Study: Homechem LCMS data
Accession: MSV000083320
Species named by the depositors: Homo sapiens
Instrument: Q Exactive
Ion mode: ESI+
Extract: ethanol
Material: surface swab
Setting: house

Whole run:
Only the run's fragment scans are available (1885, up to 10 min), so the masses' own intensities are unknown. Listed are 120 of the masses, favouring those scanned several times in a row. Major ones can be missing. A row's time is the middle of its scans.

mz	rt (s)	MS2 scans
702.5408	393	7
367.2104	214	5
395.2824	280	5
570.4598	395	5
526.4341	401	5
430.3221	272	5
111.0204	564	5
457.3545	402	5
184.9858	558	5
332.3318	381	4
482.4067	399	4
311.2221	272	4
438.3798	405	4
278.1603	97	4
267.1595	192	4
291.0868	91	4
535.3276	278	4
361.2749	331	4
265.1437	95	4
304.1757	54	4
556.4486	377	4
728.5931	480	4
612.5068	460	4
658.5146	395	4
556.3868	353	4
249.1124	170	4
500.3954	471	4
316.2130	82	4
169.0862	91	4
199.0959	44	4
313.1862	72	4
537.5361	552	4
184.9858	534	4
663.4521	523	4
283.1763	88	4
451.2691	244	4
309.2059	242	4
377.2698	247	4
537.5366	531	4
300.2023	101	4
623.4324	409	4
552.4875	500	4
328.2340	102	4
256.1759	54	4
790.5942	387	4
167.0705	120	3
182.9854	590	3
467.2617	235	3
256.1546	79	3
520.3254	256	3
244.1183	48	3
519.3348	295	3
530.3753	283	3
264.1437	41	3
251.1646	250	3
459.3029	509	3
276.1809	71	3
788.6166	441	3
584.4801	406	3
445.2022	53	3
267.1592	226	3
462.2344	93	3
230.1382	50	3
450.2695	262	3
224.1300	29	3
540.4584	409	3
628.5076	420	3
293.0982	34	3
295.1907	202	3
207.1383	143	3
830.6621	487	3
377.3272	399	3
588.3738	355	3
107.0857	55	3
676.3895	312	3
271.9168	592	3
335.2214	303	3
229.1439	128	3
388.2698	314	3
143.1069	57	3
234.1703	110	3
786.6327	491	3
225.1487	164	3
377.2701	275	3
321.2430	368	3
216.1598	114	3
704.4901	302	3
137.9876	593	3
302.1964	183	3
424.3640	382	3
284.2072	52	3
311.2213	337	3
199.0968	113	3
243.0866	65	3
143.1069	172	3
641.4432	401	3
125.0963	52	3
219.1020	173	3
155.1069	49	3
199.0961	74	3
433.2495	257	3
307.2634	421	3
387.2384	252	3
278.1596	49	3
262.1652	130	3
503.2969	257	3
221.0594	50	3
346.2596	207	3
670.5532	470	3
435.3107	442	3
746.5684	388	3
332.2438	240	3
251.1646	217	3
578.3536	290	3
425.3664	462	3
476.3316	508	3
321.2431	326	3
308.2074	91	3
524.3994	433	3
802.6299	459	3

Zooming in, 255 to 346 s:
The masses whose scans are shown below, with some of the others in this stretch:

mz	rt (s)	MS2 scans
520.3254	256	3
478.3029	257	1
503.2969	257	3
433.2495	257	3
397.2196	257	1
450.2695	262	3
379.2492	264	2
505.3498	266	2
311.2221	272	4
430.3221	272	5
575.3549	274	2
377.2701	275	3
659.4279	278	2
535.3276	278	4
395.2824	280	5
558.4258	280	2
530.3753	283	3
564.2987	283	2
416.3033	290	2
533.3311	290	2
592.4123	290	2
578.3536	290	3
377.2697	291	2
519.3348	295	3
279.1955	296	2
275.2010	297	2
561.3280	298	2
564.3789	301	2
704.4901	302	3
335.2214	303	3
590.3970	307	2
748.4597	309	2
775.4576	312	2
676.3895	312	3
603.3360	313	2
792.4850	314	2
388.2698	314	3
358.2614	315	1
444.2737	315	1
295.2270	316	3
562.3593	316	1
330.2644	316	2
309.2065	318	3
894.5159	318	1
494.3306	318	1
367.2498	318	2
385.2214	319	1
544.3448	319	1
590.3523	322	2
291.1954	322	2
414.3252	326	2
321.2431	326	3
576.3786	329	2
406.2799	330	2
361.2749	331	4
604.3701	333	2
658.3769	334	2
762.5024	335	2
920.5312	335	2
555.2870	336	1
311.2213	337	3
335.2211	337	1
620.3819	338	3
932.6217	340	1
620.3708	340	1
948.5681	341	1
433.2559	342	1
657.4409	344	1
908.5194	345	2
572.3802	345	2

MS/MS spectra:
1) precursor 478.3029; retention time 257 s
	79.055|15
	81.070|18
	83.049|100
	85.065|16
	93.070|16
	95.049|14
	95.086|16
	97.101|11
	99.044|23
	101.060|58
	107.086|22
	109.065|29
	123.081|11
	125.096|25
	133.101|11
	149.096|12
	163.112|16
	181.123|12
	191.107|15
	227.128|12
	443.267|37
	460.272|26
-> Tentative composition C23H44NO9+. Estimated probability 0.85.
Peak formulas, by exact mass: 79.055 = C6H7+; 81.070 = C6H9+; 83.049 = C5H7O+; 85.065 = C5H9O+; 93.070 = C7H9+; 95.049 = C6H7O+; 95.086 = C7H11+; 97.101 = C7H13+; 99.044 = C5H7O2+; 101.060 = C5H9O2+; 107.086 = C8H11+; 109.065 = C7H9O+; 123.081 = C8H11O+; 125.096 = C8H13O+; 133.101 = C10H13+; 149.096 = C10H13O+; 163.112 = C11H15O+; 181.123 = C11H17O2+; 191.107 = C12H15O2+; 227.128 = C12H19O4+

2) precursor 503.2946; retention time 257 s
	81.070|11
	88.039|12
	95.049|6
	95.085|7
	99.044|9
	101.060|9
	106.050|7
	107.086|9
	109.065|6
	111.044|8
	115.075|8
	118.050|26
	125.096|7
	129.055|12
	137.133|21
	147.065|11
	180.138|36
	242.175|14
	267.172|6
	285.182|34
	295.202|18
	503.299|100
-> Tentative composition C24H43N2O9+. A better scan would help confirm this. Estimated probability 0.73.
Peak formulas, by exact mass: 81.070 = C6H9+; 88.039 = C3H6NO2+; 95.049 = C6H7O+; 95.085 = C7H11+; 99.044 = C5H7O2+; 101.060 = C5H9O2+; 106.050 = C3H8NO3+; 107.086 = C8H11+; 109.065 = C7H9O+; 111.044 = C6H7O2+; 115.075 = C6H11O2+; 118.050 = C4H8NO3+; 125.096 = C8H13O+; 129.055 = C6H9O3+; 137.133 = C10H17+; 147.065 = C6H11O4+; 180.138 = C11H18NO+; 242.175 = C13H24NO3+; 267.172 = C14H23N2O3+; 285.182 = C14H25N2O4+; 295.202 = C16H27N2O3+; 503.299 = C24H43N2O9+ (precursor)

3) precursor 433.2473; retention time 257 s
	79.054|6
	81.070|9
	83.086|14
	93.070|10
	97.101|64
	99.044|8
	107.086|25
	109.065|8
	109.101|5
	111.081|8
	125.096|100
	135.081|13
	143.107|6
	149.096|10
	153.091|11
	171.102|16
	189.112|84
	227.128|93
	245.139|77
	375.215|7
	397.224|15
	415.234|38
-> Low-mass fragments fit 171.102 C9H15O3+, 149.096 C10H13O+, 143.107 C8H15O2+, 135.081 C9H11O+, 125.096 C8H13O+, 111.081 C7H11O+, 109.101 C8H13+, 109.065 C7H9O+, 107.086 C8H11+, 99.044 C5H7O2+, 97.101 C7H13+, 93.070 C7H9+, 83.086 C6H11+, 81.070 C6H9+, 79.054 C6H7+.

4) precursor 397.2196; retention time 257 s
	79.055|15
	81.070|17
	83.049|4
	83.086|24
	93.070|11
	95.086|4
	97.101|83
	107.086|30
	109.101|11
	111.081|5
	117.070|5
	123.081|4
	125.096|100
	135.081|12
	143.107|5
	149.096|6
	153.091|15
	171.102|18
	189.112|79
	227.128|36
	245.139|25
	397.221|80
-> Tentative composition C19H34NaO7+. Another ion of the same compound would help confirm this. Estimated probability 0.75.
Peak formulas, by exact mass: 79.055 = C6H7+; 81.070 = C6H9+; 83.049 = C5H7O+; 83.086 = C6H11+; 93.070 = C7H9+; 97.101 = C7H13+; 107.086 = C8H11+; 109.101 = C8H13+; 111.081 = C7H11O+; 117.070 = C9H9+; 123.081 = C8H11O+; 125.096 = C8H13O+; 135.081 = C9H11O+; 143.107 = C8H15O2+; 149.096 = C10H13O+; 153.091 = C9H13O2+; 171.102 = C9H15O3+; 189.112 = C9H17O4+; 227.128 = C12H19O4+; 245.139 = C12H21O5+; 397.221 = C19H34NaO7+ (precursor)

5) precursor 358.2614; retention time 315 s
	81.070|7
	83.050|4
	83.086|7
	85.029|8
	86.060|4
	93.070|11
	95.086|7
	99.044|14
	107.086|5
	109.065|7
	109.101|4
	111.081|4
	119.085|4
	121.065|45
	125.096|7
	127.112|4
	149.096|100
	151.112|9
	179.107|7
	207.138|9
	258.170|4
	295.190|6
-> Low-mass fragments fit 151.112 C10H15O+, 149.096 C10H13O+, 125.096 C8H13O+, 121.065 C8H9O+, 109.065 C7H9O+, 107.086 C8H11+, 99.044 C5H7O2+, 95.086 C7H11+, 93.070 C7H9+, 85.029 C4H5O2+, 83.086 C6H11+, 81.070 C6H9+. Ranked ion formulas (unconfirmed): C18H37N3O2P+ 0.11.

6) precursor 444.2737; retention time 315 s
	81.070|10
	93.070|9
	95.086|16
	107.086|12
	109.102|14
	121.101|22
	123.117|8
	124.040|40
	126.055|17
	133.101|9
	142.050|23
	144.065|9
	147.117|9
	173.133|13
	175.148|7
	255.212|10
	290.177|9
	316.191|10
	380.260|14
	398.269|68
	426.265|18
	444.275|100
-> [M+H]+ of C26H37NO5; best candidate, uncertain: CC(C)C1=CC23CCC4C(C)(C(=O)O)CCCC4(C)C2CC1C1C(=O)N(CCO)C(=O)C13. Estimated probability 0.50.
Peak formulas, by exact mass: 81.070 = C6H9+; 93.070 = C7H9+; 95.086 = C7H11+; 107.086 = C8H11+; 109.102 = C8H13+; 121.101 = C9H13+; 123.117 = C9H15+; 124.040 = C6H6NO2+; 126.055 = C6H8NO2+; 133.101 = C10H13+; 142.050 = C6H8NO3+; 144.065 = C6H10NO3+; 147.117 = C11H15+; 173.133 = C13H17+; 175.148 = C13H19+; 255.212 = C19H27+; 316.191 = C19H26NO3+; 380.260 = C25H34NO2+; 398.269 = C25H36NO3+; 426.265 = C26H36NO4+; 444.275 = C26H38NO5+ (precursor)
Possible structures for C26H37NO5 [M+H]+ (probability): CC(C)C1=CC23CCC4C(C)(C(=O)O)CCCC4(C)C2CC1C1C(=O)N(CCO)C(=O)C13 0.50; none of these 0.50

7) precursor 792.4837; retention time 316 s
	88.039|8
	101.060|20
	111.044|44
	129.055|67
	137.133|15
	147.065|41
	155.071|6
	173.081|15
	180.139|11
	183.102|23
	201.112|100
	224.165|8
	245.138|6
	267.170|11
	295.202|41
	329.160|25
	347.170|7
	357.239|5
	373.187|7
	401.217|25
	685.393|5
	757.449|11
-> Neutral losses: H2O + NH3 to 757.449. Low-mass fragments fit 155.071 C8H11O3+, 147.065 C6H11O4+, 137.133 C10H17+, 129.055 C6H9O3+, 111.044 C6H7O2+, 101.060 C5H9O2+, 88.039 C3H6NO2+.

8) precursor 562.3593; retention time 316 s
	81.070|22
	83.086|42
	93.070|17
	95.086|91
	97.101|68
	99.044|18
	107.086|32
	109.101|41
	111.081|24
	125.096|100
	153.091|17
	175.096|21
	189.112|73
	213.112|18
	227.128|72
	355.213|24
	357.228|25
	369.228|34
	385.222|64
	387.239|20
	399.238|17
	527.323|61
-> Tentative composition C28H52NO10+.
Peak formulas, by exact mass: 81.070 = C6H9+; 83.086 = C6H11+; 93.070 = C7H9+; 95.086 = C7H11+; 97.101 = C7H13+; 99.044 = C5H7O2+; 107.086 = C8H11+; 109.101 = C8H13+; 111.081 = C7H11O+; 125.096 = C8H13O+; 153.091 = C9H13O2+; 175.096 = C8H15O4+; 189.112 = C9H17O4+; 213.112 = C11H17O4+; 227.128 = C12H19O4+; 355.213 = C19H31O6+; 357.228 = C19H33O6+; 369.228 = C20H33O6+; 385.222 = C20H33O7+; 387.239 = C20H35O7+; 399.238 = C21H35O7+; 527.323 = C28H47O9+

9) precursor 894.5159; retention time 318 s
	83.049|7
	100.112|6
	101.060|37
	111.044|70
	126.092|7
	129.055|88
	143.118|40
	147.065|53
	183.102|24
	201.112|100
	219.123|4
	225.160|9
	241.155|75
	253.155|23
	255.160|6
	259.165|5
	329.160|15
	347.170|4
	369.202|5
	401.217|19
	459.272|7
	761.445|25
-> Low-mass fragments fit 147.065 C6H11O4+, 143.118 C7H15N2O+, 129.055 C6H9O3+, 126.092 C7H12NO+, 111.044 C6H7O2+, 101.060 C5H9O2+, 100.112 C6H14N+, 83.049 C5H7O+.

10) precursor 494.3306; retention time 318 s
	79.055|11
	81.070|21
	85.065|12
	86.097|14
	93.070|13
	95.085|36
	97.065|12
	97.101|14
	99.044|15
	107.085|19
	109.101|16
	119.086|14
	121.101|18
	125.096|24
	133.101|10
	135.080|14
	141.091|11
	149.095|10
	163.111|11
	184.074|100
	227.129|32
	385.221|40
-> Ranked ion formulas (unconfirmed): C28H48NO4S+ 0.71. Assuming C28H48NO4S+: peaks explained: 227.129 C12H19O4+, 163.111 C11H15O+, 149.095 C10H13O+, 141.091 C8H13O2+, 135.080 C9H11O+, 133.101 C10H13+, 125.096 C8H13O+, 121.101 C9H13+, 119.086 C9H11+, 109.101 C8H13+, 107.085 C8H11+, 99.044 C5H7O2+, 97.101 C7H13+, 97.065 C6H9O+, 95.085 C7H11+, 93.070 C7H9+, 86.097 C5H12N+, 85.065 C5H9O+, 81.070 C6H9+, 79.055 C6H7+.

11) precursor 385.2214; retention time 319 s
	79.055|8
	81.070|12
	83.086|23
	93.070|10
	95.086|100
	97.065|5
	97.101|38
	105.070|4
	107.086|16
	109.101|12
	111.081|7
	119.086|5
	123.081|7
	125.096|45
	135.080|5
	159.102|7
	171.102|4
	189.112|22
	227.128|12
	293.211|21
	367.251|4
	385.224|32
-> Tentative composition C18H34NaO7+. Another ion of the same compound would help confirm this. Estimated probability 0.61.
Peak formulas, by exact mass: 79.055 = C6H7+; 81.070 = C6H9+; 83.086 = C6H11+; 93.070 = C7H9+; 95.086 = C7H11+; 97.065 = C6H9O+; 97.101 = C7H13+; 105.070 = C8H9+; 107.086 = C8H11+; 109.101 = C8H13+; 111.081 = C7H11O+; 119.086 = C9H11+; 123.081 = C8H11O+; 125.096 = C8H13O+; 135.080 = C9H11O+; 159.102 = C8H15O3+; 171.102 = C9H15O3+; 189.112 = C9H17O4+; 227.128 = C12H19O4+; 293.211 = C18H29O3+; 385.224 = C18H34NaO7+ (precursor)

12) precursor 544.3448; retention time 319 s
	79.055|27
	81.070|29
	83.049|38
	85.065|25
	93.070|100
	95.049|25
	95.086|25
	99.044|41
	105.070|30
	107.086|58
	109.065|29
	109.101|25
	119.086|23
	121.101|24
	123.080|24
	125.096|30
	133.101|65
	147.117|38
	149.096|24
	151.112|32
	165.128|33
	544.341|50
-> Low-mass fragments fit 165.128 C11H17O+, 151.112 C10H15O+, 149.096 C10H13O+, 147.117 C11H15+, 133.101 C10H13+, 125.096 C8H13O+, 123.080 C8H11O+, 121.101 C9H13+, 119.086 C9H11+, 109.101 C8H13+, 109.065 C7H9O+, 107.086 C8H11+, 105.070 C8H9+, 99.044 C5H7O2+, 95.086 C7H11+, 95.049 C6H7O+, 93.070 C7H9+, 85.065 C5H9O+, 83.049 C5H7O+, 81.070 C6H9+, 79.055 C6H7+. Ranked ion formulas (unconfirmed): C35H46NO4+ 0.12.

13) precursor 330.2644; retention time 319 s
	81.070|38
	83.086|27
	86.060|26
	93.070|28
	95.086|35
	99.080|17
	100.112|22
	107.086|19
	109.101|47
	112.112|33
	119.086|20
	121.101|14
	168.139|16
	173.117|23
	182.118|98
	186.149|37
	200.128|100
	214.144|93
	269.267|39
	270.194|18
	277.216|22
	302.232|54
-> Composition C18H36NO4+; not identified further. Estimated probability 1.00.
Peak formulas, by exact mass: 81.070 = C6H9+; 83.086 = C6H11+; 86.060 = C4H8NO+; 93.070 = C7H9+; 95.086 = C7H11+; 99.080 = C6H11O+; 100.112 = C6H14N+; 107.086 = C8H11+; 109.101 = C8H13+; 112.112 = C7H14N+; 119.086 = C9H11+; 121.101 = C9H13+; 168.139 = C10H18NO+; 173.117 = C9H17O3+; 186.149 = C10H20NO2+; 200.128 = C10H18NO3+; 214.144 = C11H20NO3+; 277.216 = C18H29O2+; 302.232 = C16H32NO4+

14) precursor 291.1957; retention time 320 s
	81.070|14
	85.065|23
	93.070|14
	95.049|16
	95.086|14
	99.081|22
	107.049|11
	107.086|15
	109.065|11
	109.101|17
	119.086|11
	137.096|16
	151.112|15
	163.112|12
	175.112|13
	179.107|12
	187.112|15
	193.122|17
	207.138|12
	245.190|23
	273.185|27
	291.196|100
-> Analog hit: FA 18:4 | [M+H]+ | delta +13.9793 | +O -H2. (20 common, 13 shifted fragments) Likely C18H26O3, observed as [M+H]+. Treat the relationship as a lead only.
Peak formulas, by exact mass: 81.070 = C6H9+; 93.070 = C7H9+; 95.049 = C6H7O+; 95.086 = C7H11+; 99.081 = C6H11O+; 107.049 = C7H7O+; 107.086 = C8H11+; 109.065 = C7H9O+; 109.101 = C8H13+; 119.086 = C9H11+; 137.096 = C9H13O+; 151.112 = C10H15O+; 163.112 = C11H15O+; 175.112 = C12H15O+; 179.107 = C11H15O2+; 187.112 = C13H15O+; 193.122 = C12H17O2+; 207.138 = C13H19O2+; 245.190 = C17H25O+; 273.185 = C18H25O2+; 291.196 = C18H27O3+ (precursor)

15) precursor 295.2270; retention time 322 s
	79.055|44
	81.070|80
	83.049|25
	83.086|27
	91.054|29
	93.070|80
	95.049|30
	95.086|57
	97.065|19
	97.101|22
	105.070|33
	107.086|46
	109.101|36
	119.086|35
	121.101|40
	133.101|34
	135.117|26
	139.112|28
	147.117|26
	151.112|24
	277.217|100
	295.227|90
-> Composition C18H31O3+; not identified further. Estimated probability 1.00.
Peak formulas, by exact mass: 79.055 = C6H7+; 81.070 = C6H9+; 83.049 = C5H7O+; 83.086 = C6H11+; 91.054 = C7H7+; 93.070 = C7H9+; 95.049 = C6H7O+; 95.086 = C7H11+; 97.065 = C6H9O+; 97.101 = C7H13+; 105.070 = C8H9+; 107.086 = C8H11+; 109.101 = C8H13+; 119.086 = C9H11+; 121.101 = C9H13+; 133.101 = C10H13+; 135.117 = C10H15+; 139.112 = C9H15O+; 147.117 = C11H15+; 151.112 = C10H15O+; 277.217 = C18H29O2+; 295.227 = C18H31O3+ (precursor)

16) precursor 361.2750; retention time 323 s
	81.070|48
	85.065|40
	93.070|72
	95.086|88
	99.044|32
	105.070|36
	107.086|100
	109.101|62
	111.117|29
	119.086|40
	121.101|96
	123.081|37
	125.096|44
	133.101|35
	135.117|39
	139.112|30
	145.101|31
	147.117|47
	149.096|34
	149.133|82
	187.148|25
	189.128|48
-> Composition C23H37O3+; not identified further. Estimated probability 0.99.
Peak formulas, by exact mass: 81.070 = C6H9+; 85.065 = C5H9O+; 93.070 = C7H9+; 95.086 = C7H11+; 99.044 = C5H7O2+; 105.070 = C8H9+; 107.086 = C8H11+; 109.101 = C8H13+; 111.117 = C8H15+; 119.086 = C9H11+; 121.101 = C9H13+; 123.081 = C8H11O+; 125.096 = C8H13O+; 133.101 = C10H13+; 135.117 = C10H15+; 139.112 = C9H15O+; 145.101 = C11H13+; 147.117 = C11H15+; 149.096 = C10H13O+; 149.133 = C11H17+; 187.148 = C14H19+; 189.128 = C13H17O+

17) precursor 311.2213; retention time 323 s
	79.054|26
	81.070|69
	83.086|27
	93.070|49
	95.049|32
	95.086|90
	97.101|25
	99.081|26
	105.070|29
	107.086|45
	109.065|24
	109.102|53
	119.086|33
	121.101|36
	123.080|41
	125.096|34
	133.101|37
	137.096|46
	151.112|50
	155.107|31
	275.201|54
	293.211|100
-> Composition C18H31O4+; not identified further. Estimated probability 1.00.
Peak formulas, by exact mass: 79.054 = C6H7+; 81.070 = C6H9+; 83.086 = C6H11+; 93.070 = C7H9+; 95.049 = C6H7O+; 95.086 = C7H11+; 97.101 = C7H13+; 99.081 = C6H11O+; 105.070 = C8H9+; 107.086 = C8H11+; 109.065 = C7H9O+; 109.102 = C8H13+; 119.086 = C9H11+; 121.101 = C9H13+; 123.080 = C8H11O+; 125.096 = C8H13O+; 133.101 = C10H13+; 137.096 = C9H13O+; 151.112 = C10H15O+; 155.107 = C9H15O2+; 275.201 = C18H27O2+; 293.211 = C18H29O3+

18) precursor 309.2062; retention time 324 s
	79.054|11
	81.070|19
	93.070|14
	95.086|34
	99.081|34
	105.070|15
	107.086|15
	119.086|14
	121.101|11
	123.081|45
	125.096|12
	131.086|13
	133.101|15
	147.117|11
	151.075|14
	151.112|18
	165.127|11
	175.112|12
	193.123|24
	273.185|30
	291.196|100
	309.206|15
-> Tentatively the lipid FA 18:4;O2 (C18H28O4, [M+H]+). Estimated probability 0.56.
Peak formulas, by exact mass: 79.054 = C6H7+; 81.070 = C6H9+; 93.070 = C7H9+; 95.086 = C7H11+; 99.081 = C6H11O+; 105.070 = C8H9+; 107.086 = C8H11+; 119.086 = C9H11+; 121.101 = C9H13+; 123.081 = C8H11O+; 125.096 = C8H13O+; 131.086 = C10H11+; 133.101 = C10H13+; 147.117 = C11H15+; 151.075 = C9H11O2+; 151.112 = C10H15O+; 165.127 = C11H17O+; 175.112 = C12H15O+; 193.123 = C12H17O2+; 273.185 = C18H25O2+; 291.196 = C18H27O3+; 309.206 = C18H29O4+ (precursor)

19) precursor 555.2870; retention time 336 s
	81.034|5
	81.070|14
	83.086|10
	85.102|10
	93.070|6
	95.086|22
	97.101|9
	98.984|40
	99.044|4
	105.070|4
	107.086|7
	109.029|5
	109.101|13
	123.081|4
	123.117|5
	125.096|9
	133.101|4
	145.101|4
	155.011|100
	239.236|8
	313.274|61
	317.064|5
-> Low-mass fragments fit 125.096 C8H13O+, 123.117 C9H15+, 109.101 C8H13+, 107.086 C8H11+, 97.101 C7H13+, 95.086 C7H11+, 93.070 C7H9+, 85.102 C6H13+, 83.086 C6H11+, 81.070 C6H9+. Ranked ion formulas (unconfirmed): C32H44O6P+ 0.21.

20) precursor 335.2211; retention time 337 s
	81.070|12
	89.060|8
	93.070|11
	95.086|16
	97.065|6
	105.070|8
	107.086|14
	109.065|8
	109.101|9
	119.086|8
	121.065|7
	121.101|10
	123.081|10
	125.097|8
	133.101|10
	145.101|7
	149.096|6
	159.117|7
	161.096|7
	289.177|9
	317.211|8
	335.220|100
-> Composition C20H31O4+; not identified further. A better scan would help confirm this. Estimated probability 0.97.
Peak formulas, by exact mass: 81.070 = C6H9+; 93.070 = C7H9+; 95.086 = C7H11+; 97.065 = C6H9O+; 105.070 = C8H9+; 107.086 = C8H11+; 109.065 = C7H9O+; 109.101 = C8H13+; 119.086 = C9H11+; 121.065 = C8H9O+; 121.101 = C9H13+; 123.081 = C8H11O+; 125.097 = C8H13O+; 133.101 = C10H13+; 145.101 = C11H13+; 149.096 = C10H13O+; 159.117 = C12H15+; 161.096 = C11H13O+; 317.211 = C20H29O3+; 335.220 = C20H31O4+ (precursor)

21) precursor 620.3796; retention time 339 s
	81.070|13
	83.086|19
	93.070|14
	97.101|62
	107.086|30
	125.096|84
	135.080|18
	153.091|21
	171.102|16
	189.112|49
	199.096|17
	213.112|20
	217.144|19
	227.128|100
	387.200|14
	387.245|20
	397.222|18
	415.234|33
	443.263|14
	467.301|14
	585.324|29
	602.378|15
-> Ranked ion formulas (unconfirmed): C34H54NO9+ 0.59. Assuming C34H54NO9+: assigned product ions: 467.301 C26H43O7+, 443.263 C23H39O8+, 415.234 C21H35O8+, 397.222 C21H33O7+, 227.128 C12H19O4+, 217.144 C11H21O4+, 213.112 C11H17O4+, 199.096 C10H15O4+, 189.112 C9H17O4+, 171.102 C9H15O3+, 153.091 C9H13O2+, 135.080 C9H11O+, 125.096 C8H13O+, 107.086 C8H11+, 97.101 C7H13+, 93.070 C7H9+, 83.086 C6H11+, 81.070 C6H9+.

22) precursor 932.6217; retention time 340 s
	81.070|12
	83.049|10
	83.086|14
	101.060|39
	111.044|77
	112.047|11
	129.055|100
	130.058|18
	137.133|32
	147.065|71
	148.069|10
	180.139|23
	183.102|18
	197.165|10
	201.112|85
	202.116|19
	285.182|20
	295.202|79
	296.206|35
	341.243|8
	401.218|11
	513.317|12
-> Tentative composition C49H91NO13P+. The call may need more than this one scan. Estimated probability 0.67.
Peak formulas, by exact mass: 81.070 = C6H9+; 83.049 = C5H7O+; 83.086 = C6H11+; 101.060 = C5H9O2+; 111.044 = C6H7O2+; 129.055 = C6H9O3+; 137.133 = C10H17+; 147.065 = C6H11O4+; 180.139 = C11H18NO+; 183.102 = C10H15O3+; 201.112 = C10H17O4+; 401.218 = C20H33O8+; 513.317 = C24H50O9P+

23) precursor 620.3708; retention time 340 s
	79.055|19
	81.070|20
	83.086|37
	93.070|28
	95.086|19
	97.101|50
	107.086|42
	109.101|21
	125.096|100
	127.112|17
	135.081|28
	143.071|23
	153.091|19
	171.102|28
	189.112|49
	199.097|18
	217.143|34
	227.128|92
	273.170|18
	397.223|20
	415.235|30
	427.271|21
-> Low-mass fragments fit 171.102 C9H15O3+, 143.071 C7H11O3+, 135.081 C9H11O+, 127.112 C8H15O+, 125.096 C8H13O+, 109.101 C8H13+, 107.086 C8H11+, 97.101 C7H13+, 95.086 C7H11+, 93.070 C7H9+, 83.086 C6H11+, 81.070 C6H9+, 79.055 C6H7+. Ranked ion formulas (unconfirmed): C34H55NO7P+ 0.34.

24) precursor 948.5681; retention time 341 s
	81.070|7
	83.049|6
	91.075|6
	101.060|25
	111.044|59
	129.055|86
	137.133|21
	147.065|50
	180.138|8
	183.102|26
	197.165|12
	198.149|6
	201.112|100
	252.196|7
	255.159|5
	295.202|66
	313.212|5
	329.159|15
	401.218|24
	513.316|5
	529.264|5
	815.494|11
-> Low-mass fragments fit 147.065 C6H11O4+, 137.133 C10H17+, 129.055 C6H9O3+, 111.044 C6H7O2+, 101.060 C5H9O2+, 91.075 C4H11O2+, 83.049 C5H7O+, 81.070 C6H9+.

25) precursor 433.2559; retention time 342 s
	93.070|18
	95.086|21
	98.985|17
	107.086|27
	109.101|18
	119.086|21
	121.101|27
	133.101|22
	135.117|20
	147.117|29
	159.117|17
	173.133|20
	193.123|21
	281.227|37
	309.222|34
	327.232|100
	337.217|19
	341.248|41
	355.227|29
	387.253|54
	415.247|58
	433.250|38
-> Tentative composition C23H38NaO6+. The call may need more than this one scan. Estimated probability 0.58.
Peak formulas, by exact mass: 93.070 = C7H9+; 95.086 = C7H11+; 107.086 = C8H11+; 109.101 = C8H13+; 119.086 = C9H11+; 121.101 = C9H13+; 133.101 = C10H13+; 135.117 = C10H15+; 147.117 = C11H15+; 159.117 = C12H15+; 173.133 = C13H17+; 193.123 = C12H17O2+; 281.227 = C21H29+; 309.222 = C22H29O+; 327.232 = C22H31O2+; 337.217 = C23H29O2+; 341.248 = C23H33O2+; 355.227 = C23H31O3+; 415.247 = C23H36NaO5+

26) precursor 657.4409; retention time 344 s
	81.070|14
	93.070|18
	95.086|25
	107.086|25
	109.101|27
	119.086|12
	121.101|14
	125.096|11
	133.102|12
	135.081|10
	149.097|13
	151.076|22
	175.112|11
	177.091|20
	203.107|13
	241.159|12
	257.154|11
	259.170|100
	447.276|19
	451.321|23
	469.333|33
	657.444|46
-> Low-mass fragments fit 151.076 C9H11O2+, 149.097 C10H13O+, 135.081 C9H11O+, 133.102 C10H13+, 125.096 C8H13O+, 121.101 C9H13+, 119.086 C9H11+, 109.101 C8H13+, 107.086 C8H11+, 95.086 C7H11+, 93.070 C7H9+, 81.070 C6H9+.

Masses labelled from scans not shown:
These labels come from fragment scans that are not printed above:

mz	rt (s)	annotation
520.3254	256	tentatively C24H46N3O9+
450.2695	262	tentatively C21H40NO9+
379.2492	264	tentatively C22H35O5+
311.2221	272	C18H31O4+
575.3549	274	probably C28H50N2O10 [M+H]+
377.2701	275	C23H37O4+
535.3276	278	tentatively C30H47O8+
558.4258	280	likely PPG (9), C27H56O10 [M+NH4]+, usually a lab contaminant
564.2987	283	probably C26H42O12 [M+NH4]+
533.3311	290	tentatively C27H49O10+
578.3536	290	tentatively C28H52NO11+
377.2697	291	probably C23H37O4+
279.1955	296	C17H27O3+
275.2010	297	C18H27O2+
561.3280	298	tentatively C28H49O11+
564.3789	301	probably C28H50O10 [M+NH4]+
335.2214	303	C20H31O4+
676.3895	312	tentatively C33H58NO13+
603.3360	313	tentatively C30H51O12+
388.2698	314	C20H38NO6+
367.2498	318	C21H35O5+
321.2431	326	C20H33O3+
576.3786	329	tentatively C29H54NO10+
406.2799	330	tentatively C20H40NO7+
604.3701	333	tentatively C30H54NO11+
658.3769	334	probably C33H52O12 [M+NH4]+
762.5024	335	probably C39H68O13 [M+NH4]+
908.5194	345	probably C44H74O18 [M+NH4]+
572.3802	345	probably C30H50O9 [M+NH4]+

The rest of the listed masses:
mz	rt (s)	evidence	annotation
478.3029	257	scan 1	tentatively C23H44NO9+
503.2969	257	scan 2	tentatively C24H43N2O9+
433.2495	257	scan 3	no label
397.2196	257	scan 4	tentatively C19H34NaO7+
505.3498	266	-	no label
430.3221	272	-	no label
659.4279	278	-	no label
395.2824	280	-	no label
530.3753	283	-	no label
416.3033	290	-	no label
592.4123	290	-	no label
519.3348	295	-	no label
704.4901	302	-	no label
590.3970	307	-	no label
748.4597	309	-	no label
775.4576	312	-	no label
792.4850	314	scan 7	no label
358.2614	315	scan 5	no label
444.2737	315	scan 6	tentatively CC(C)C1=CC23CCC4C(C)(C(=O)O)CCCC4(C)C2CC1C1C(=O)N(CCO)C(=O)C13, C26H37NO5 [M+H]+
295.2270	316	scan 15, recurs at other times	C18H31O3+ (perhaps background, or a peak's tail)
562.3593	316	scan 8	tentatively C28H52NO10+
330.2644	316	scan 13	C18H36NO4+
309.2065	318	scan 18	tentatively FA 18:4;O2, C18H28O4 [M+H]+
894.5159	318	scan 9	no label
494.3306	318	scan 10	no label
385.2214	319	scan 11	tentatively C18H34NaO7+
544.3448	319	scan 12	no label
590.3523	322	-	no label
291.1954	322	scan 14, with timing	probably [M+H-H2O]+ of the molecule that gives 309.2065 (tentatively FA 18:4;O2)
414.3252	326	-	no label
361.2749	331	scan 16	C23H37O3+
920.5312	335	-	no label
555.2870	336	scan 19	no label
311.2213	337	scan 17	C18H31O4+
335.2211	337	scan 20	probably C20H31O4+
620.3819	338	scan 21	no label
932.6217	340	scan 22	tentatively C49H91NO13P+
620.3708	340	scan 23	no label
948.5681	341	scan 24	no label
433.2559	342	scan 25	tentatively C23H38NaO6+
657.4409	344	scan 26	no label

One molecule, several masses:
- At 318 s, 2 masses probably come from one molecule, tentatively FA 18:4;O2 (C18H28O4): 309.2065 [M+H]+ and 291.1954 [M+H-H2O]+.